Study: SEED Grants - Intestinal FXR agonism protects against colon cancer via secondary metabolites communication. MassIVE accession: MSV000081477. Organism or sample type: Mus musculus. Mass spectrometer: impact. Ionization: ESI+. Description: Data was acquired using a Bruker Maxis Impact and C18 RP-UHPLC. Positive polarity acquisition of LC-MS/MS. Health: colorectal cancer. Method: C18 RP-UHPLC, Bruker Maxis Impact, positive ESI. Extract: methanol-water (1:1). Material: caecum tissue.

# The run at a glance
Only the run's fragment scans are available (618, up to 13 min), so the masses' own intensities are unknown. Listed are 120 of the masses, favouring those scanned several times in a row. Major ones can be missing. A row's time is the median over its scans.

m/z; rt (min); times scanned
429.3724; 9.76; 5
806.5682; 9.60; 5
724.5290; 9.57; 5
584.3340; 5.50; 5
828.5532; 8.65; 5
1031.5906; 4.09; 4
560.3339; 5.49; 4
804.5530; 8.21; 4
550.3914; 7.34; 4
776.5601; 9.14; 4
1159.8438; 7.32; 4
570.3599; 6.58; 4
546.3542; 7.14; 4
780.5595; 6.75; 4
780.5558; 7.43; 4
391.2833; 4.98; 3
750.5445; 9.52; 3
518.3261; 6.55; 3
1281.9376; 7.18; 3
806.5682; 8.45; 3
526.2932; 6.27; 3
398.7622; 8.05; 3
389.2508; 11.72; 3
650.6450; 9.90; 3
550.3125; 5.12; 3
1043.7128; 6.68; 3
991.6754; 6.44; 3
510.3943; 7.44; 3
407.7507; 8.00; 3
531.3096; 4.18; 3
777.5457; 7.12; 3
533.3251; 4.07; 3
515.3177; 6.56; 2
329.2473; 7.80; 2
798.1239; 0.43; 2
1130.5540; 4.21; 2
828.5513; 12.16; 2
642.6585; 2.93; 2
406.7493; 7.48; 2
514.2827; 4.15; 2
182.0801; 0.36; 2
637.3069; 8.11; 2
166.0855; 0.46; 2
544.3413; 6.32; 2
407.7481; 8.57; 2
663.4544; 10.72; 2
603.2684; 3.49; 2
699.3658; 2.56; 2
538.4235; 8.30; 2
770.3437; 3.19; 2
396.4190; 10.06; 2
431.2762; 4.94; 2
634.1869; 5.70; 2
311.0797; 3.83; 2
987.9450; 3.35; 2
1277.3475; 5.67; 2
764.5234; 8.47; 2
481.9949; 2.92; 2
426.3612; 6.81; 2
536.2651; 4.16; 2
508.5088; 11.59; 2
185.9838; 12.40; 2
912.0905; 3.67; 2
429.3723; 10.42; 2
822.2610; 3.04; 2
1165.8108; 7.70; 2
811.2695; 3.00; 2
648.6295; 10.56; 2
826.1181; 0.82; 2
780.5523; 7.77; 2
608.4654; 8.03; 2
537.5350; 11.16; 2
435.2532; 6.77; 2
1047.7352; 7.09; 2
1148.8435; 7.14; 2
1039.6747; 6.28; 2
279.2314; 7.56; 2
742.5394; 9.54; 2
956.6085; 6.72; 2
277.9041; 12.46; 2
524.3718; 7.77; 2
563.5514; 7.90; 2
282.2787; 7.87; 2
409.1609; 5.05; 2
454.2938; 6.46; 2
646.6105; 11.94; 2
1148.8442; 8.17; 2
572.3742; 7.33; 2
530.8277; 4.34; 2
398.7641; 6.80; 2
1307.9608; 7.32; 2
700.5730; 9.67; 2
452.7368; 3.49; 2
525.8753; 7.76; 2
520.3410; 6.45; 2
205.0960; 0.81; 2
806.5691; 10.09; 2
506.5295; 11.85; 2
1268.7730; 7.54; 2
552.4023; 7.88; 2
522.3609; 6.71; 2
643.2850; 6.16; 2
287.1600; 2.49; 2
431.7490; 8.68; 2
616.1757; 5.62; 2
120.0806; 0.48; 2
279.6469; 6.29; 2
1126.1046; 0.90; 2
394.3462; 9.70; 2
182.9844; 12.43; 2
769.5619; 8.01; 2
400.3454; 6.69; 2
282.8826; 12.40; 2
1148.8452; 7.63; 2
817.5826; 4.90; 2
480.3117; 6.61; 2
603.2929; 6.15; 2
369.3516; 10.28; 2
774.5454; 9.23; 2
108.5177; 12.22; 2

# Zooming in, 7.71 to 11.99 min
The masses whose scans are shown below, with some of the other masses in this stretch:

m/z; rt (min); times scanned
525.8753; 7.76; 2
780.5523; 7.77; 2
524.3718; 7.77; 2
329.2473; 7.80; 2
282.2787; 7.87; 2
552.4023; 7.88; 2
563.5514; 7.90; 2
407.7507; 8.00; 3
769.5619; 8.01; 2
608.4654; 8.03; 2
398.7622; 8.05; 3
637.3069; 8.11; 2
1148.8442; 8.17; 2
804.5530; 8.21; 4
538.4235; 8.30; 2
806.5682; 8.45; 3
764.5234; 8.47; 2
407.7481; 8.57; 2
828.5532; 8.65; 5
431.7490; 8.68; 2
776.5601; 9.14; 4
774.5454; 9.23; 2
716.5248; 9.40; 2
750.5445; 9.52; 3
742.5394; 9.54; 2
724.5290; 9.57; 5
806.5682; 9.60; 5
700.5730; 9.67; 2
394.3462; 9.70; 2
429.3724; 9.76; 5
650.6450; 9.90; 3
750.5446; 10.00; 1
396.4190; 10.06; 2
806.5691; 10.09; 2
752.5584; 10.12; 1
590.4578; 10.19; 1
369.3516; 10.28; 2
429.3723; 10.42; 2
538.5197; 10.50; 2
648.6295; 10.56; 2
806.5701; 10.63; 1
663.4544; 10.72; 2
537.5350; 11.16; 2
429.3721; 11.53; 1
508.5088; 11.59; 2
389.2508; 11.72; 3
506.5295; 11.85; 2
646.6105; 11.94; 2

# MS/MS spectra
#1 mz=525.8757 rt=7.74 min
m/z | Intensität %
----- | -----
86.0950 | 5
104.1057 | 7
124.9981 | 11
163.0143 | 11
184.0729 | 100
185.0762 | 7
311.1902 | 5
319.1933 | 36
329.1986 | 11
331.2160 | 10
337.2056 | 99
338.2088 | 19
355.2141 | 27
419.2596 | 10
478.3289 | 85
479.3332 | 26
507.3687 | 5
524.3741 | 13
Small ions: 104.1057 C5H14NO+, 86.0950 C5H12N+.

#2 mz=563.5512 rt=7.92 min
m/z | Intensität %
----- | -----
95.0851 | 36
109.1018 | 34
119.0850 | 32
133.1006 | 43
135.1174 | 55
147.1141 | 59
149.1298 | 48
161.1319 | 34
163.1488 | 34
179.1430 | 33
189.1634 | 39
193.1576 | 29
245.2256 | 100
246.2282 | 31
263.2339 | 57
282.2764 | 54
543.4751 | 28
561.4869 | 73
Composition C36H71N2O2+; not identified further. This scan alone may not settle the call. (p = 0.98).
Peak assignments: m/z 95.0851 C7H11+; m/z 109.1018 C8H13+; m/z 119.0850 C9H11+; m/z 133.1006 C10H13+; m/z 135.1174 C10H15+; m/z 161.1319 C12H17+; m/z 163.1488 C12H19+; m/z 179.1430 C12H19O+; m/z 189.1634 C14H21+; m/z 193.1576 C13H21O+; m/z 245.2256 C18H29+; m/z 263.2339 C18H31O+; m/z 282.2764 C18H36NO+

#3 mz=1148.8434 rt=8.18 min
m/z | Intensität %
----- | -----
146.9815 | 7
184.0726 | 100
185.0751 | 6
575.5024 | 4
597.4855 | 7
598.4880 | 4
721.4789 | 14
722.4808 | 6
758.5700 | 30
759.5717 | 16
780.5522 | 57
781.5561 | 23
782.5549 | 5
A weak lead: LPC 21:0, C29H60NO7P, [2M+NH4]+. This ion alone may not settle the call. (p = 0.59)

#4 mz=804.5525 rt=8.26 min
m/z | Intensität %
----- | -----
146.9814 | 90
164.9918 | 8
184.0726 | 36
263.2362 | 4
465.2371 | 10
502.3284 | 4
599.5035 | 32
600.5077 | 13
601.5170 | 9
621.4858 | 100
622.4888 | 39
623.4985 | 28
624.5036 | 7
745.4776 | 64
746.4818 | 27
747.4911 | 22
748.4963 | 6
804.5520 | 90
Ion C44H80NNaO8P+, likely [M+Na]+ of C44H80NO8P; structure open. (p = 0.83).
Peak assignments: m/z 146.9814 C2H5NaO4P+; m/z 164.9918 C2H7NaO5P+; m/z 745.4776 C41H71NaO8P+; m/z 747.4911 C41H73NaO8P+; m/z 804.5520 precursor

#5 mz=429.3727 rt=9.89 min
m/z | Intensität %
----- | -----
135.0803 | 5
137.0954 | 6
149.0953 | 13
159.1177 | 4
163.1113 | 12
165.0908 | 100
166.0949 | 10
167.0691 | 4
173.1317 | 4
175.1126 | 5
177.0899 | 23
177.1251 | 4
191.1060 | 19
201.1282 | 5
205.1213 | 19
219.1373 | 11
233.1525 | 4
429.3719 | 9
Composition C29H49O2+; not identified further. (p = 0.99).
Candidates, with the chance of each: Cc1c(C)c2c(c(C)c1O)C=CC(C)(CCCC(C)CCCC(C)CCCC(C)C)O2 as [M+H]+ 0.12; Tocopherylquinone, CC1=C(C)C(=O)C(CCC(C)(O)CCCC(C)CCCC(C)CCCC(C)C)=C(C)C1=O as [M+H-H2O]+ 0.09; Cc1c(C)c2c(c(C)c1O)CCC(C)(CCCC(C)CCCC(C)CCCC(C)(C)O)O2 as [M+H-H2O]+ 0.04; 13-hydroxy-alpha-tocopherol, Cc1c(C)c2c(c(C)c1O)CCC(C)(CCCC(C)CCCC(C)CCCC(C)CO)O2 as [M+H-H2O]+ 0.03; not listed 0.72
Peak assignments: m/z 135.0803 C9H11O+; m/z 137.0954 C9H13O+; m/z 149.0953 C10H13O+; m/z 163.1113 C11H15O+; m/z 165.0908 C10H13O2+; m/z 175.1126 C12H15O+; m/z 177.0899 C11H13O2+; m/z 191.1060 C12H15O2+; m/z 201.1282 C14H17O+; m/z 205.1213 C13H17O2+; m/z 219.1373 C14H19O2+; m/z 429.3719 precursor

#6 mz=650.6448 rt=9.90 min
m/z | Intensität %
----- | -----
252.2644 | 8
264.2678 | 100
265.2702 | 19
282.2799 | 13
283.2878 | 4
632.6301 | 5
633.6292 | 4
[M+H]+ of Cer 18:1;O2/24:0, C42H83NO3 (rule-based lipid annotation).
Peak assignments: m/z 264.2678 C18H34N+; m/z 282.2799 C18H36NO+; m/z 632.6301 C42H82NO2+

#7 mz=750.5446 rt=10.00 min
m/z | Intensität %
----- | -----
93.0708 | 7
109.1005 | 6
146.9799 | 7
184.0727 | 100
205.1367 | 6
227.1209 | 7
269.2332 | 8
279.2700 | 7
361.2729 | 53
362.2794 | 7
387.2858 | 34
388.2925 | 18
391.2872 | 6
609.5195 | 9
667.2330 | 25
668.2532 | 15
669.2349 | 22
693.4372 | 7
Ion formula probably C43H77NO7P+. (p = 0.76).
Peak assignments: m/z 93.0708 C7H9+; m/z 109.1005 C8H13+; m/z 279.2700 C19H35O+; m/z 361.2729 C23H37O3+; m/z 387.2858 C25H39O3+; m/z 388.2925 C21H43NO3P+

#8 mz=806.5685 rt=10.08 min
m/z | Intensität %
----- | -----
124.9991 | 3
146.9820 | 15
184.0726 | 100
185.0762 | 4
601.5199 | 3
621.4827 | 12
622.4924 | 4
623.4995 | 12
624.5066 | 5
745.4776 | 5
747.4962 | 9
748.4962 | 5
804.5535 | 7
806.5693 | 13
Ion C46H81NO8P+, likely [M+H]+ of C46H80NO8P; structure open. (p = 0.93). Likely class: Glycerophospholipids.
Peak assignments: m/z 747.4962 C43H72O8P+; m/z 806.5693 precursor

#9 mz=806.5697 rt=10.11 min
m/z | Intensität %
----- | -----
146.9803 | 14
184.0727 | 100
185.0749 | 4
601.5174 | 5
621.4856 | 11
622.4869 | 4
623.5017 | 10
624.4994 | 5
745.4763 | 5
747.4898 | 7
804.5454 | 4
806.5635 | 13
Ion C46H81NO8P+, likely [M+H]+ of C46H80NO8P; structure open. (p = 0.94). Likely class: Glycerophospholipids.
Peak assignments: m/z 601.5174 C39H69O4+; m/z 747.4898 C43H72O8P+; m/z 806.5635 precursor

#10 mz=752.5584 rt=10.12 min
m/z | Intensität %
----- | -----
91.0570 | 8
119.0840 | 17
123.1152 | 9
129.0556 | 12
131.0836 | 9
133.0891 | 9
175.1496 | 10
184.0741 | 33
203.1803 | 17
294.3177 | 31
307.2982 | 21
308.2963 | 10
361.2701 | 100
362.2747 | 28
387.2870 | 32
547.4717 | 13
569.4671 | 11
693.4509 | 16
Ion formula probably C43H79NO7P+. (p = 0.88).
Peak assignments: m/z 119.0840 C9H11+; m/z 123.1152 C9H15+; m/z 129.0556 C6H9O3+; m/z 131.0836 C10H11+; m/z 203.1803 C15H23+; m/z 307.2982 C21H39O+; m/z 308.2963 C20H38NO+; m/z 361.2701 C23H37O3+; m/z 387.2870 C25H39O3+; m/z 547.4717 C35H63O4+

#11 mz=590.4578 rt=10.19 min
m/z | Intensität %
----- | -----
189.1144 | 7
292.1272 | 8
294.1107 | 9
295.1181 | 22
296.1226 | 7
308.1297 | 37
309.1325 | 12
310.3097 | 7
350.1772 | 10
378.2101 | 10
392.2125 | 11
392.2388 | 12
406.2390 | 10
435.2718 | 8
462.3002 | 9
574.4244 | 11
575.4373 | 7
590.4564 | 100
Ranked ion formulas (unconfirmed): C32H64NO8+, score 0.12.

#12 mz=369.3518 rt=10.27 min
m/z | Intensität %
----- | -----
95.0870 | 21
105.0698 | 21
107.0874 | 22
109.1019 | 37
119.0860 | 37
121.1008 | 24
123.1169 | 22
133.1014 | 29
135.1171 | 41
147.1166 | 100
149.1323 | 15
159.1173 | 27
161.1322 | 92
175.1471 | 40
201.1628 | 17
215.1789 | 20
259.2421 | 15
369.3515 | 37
Composition C27H45+; not identified further. (p = 1.00).
Peak assignments: m/z 105.0698 C8H9+; m/z 109.1019 C8H13+; m/z 119.0860 C9H11+; m/z 121.1008 C9H13+; m/z 123.1169 C9H15+; m/z 133.1014 C10H13+; m/z 135.1171 C10H15+; m/z 147.1166 C11H15+; m/z 149.1323 C11H17+; m/z 159.1173 C12H15+; m/z 161.1322 C12H17+; m/z 175.1471 C13H19+; m/z 201.1628 C15H21+; m/z 215.1789 C16H23+; m/z 259.2421 C19H31+; m/z 369.3515 precursor

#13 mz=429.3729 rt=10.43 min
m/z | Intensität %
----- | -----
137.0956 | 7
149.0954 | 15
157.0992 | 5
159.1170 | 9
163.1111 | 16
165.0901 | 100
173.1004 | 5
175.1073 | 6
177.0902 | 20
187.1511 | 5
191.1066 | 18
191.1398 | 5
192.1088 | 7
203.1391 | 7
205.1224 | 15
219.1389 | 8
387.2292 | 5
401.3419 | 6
Composition C29H49O2+; not identified further. (p = 0.98).
Candidates for C29H48O2 [M+H]+, with the chance of each: Cc1c(C)c2c(c(C)c1O)CCC(C)(C=CCC(C)CCCC(C)CCCC(C)C)O2 0.26; not listed 0.74
Peak assignments: m/z 137.0956 C9H13O+; m/z 149.0954 C10H13O+; m/z 157.0992 C12H13+; m/z 159.1170 C12H15+; m/z 163.1111 C11H15O+; m/z 165.0901 C10H13O2+; m/z 177.0902 C11H13O2+; m/z 191.1066 C12H15O2+; m/z 205.1224 C13H17O2+; m/z 219.1389 C14H19O2+; m/z 401.3419 C27H45O2+

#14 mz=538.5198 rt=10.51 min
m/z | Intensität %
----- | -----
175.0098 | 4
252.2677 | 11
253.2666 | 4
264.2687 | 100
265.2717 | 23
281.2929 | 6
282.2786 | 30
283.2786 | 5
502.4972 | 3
The fragments point to ceramide: Cer 18:1;O2/16:0, C34H67NO3, [M+H]+.
Peak assignments: m/z 252.2677 C17H34N+; m/z 264.2687 C18H34N+; m/z 282.2786 C18H36NO+

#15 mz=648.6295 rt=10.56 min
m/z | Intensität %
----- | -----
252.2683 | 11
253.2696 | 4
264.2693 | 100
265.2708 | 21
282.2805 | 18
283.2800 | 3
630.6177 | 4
ceramide; Cer 18:1;O2/24:1; C42H81NO3; [M+H]+.
Peak assignments: m/z 252.2683 C17H34N+; m/z 264.2693 C18H34N+; m/z 282.2805 C18H36NO+; m/z 630.6177 C42H80NO2+

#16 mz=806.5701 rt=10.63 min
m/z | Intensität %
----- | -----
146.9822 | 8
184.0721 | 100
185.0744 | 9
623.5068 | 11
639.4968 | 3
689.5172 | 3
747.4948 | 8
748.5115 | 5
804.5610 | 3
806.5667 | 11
Ion C46H81NO8P+, likely [M+H]+ of C46H80NO8P; structure open. (p = 0.80). Likely class: Glycerophospholipids. This scan alone may not settle the call.
Peak assignments: m/z 146.9822 C4H4O4P+; m/z 623.5068 C41H67O4+; m/z 747.4948 C43H72O8P+

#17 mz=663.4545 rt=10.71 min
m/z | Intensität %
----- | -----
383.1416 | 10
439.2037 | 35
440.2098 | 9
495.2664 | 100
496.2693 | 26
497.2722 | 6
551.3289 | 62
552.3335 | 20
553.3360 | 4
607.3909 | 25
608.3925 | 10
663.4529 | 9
[M+H]+ of Tris(2,4-di-tert-butylphenyl)phosphate (C42H63O4P); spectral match. CC(C)(C)c1ccc(OP(=O)(Oc2ccc(C(C)(C)C)cc2C(C)(C)C)Oc2ccc(C(C)(C)C)cc2C(C)(C)C)c(C(C)(C)C)c1.
Peak assignments: m/z 383.1416 C22H24O4P+; m/z 439.2037 C26H32O4P+; m/z 495.2664 C30H40O4P+; m/z 551.3289 C34H48O4P+; m/z 607.3909 C38H56O4P+; m/z 663.4529 precursor

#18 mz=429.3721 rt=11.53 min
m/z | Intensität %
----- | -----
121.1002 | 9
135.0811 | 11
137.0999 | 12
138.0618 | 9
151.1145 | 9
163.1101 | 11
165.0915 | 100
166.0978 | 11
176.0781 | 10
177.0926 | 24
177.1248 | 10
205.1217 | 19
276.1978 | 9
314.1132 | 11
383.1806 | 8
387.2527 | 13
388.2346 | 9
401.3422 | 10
Composition C29H49O2+; not identified further. (p = 0.97).
Peak assignments: m/z 121.1002 C9H13+; m/z 135.0811 C9H11O+; m/z 163.1101 C11H15O+; m/z 165.0915 C10H13O2+; m/z 205.1217 C13H17O2+; m/z 401.3422 C27H45O2+

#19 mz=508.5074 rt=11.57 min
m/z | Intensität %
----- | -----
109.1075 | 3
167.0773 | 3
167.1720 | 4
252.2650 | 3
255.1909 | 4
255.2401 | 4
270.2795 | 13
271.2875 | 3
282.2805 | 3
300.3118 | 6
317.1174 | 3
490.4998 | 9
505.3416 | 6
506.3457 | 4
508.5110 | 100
Ion formula probably C33H66NO2+.

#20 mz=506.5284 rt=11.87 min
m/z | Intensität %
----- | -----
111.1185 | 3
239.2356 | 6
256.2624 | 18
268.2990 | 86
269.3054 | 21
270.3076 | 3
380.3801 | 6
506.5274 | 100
Ion C34H68NO+, likely [M+H]+ of C34H67NO; structure open. (p = 0.95). Likely class: Fatty Acyls.
Candidates for C34H67NO [M+H]+, with the chance of each: N-[(Z)-octadec-9-enyl]hexadecanamide, CCCCCCCCC=CCCCCCCCCNC(=O)CCCCCCCCCCCCCCC 0.51; not listed 0.49
Peak assignments: m/z 239.2356 C16H31O+; m/z 256.2624 C16H34NO+; m/z 268.2990 C18H38N+; m/z 506.5274 precursor

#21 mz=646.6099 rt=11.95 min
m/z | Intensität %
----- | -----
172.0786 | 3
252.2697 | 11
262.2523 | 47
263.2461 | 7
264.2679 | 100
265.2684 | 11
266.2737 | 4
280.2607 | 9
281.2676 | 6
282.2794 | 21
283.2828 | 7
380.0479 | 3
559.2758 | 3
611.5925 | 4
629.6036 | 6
Level 3: Cer 42:3;O2 | C42H79NO3 | [M+H]+. Sum composition; the individual chains are not resolved.
Peak assignments: m/z 252.2697 C17H34N+; m/z 262.2523 C18H32N+; m/z 264.2679 C18H34N+; m/z 280.2607 C18H34NO+; m/z 282.2794 C18H36NO+

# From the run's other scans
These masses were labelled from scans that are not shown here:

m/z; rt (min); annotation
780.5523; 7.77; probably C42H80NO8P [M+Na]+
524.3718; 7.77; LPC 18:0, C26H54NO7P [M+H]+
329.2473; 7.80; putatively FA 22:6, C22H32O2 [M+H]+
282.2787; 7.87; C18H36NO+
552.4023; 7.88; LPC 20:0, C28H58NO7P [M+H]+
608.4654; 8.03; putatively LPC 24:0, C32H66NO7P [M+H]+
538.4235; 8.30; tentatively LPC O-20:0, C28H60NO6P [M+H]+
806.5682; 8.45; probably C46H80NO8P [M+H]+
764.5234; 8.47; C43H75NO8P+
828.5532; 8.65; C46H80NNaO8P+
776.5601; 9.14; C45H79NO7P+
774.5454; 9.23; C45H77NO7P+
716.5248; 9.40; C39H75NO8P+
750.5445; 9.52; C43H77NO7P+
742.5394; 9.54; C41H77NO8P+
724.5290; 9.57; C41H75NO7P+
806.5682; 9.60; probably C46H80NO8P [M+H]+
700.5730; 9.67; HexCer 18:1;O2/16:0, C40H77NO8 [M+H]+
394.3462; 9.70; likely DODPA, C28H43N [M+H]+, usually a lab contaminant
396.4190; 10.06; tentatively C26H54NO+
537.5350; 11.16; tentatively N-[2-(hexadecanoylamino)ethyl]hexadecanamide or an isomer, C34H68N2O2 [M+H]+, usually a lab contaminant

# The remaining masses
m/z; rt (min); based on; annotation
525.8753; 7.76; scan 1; no label
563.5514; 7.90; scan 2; probably C36H71N2O2+
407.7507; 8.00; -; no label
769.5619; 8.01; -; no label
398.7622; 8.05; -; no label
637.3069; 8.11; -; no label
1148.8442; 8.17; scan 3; tentatively LPC 21:0, C29H60NO7P [2M+NH4]+
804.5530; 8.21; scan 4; probably C44H80NO8P [M+Na]+
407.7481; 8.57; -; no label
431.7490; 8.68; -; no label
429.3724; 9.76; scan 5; C29H49O2+
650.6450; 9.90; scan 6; Cer 18:1;O2/24:0, C42H83NO3 [M+H]+
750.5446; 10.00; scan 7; tentatively C43H77NO7P+
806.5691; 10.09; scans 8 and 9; probably C46H80NO8P [M+H]+
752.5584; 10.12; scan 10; tentatively C43H79NO7P+
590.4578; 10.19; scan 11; no label
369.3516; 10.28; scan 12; C27H45+
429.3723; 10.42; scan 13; C29H49O2+
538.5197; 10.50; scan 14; Cer 18:1;O2/16:0, C34H67NO3 [M+H]+
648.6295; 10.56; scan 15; Cer 18:1;O2/24:1, C42H81NO3 [M+H]+
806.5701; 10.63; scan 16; probably C46H80NO8P [M+H]+
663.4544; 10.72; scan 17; putatively Tris(2,4-di-tert-butylphenyl)phosphate, C42H63O4P [M+H]+, usually a lab contaminant
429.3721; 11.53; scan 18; C29H49O2+
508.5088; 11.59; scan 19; tentatively C33H66NO2+
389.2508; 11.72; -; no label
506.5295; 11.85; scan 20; probably C34H67NO [M+H]+
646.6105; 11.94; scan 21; Cer 42:3;O2, C42H79NO3 [M+H]+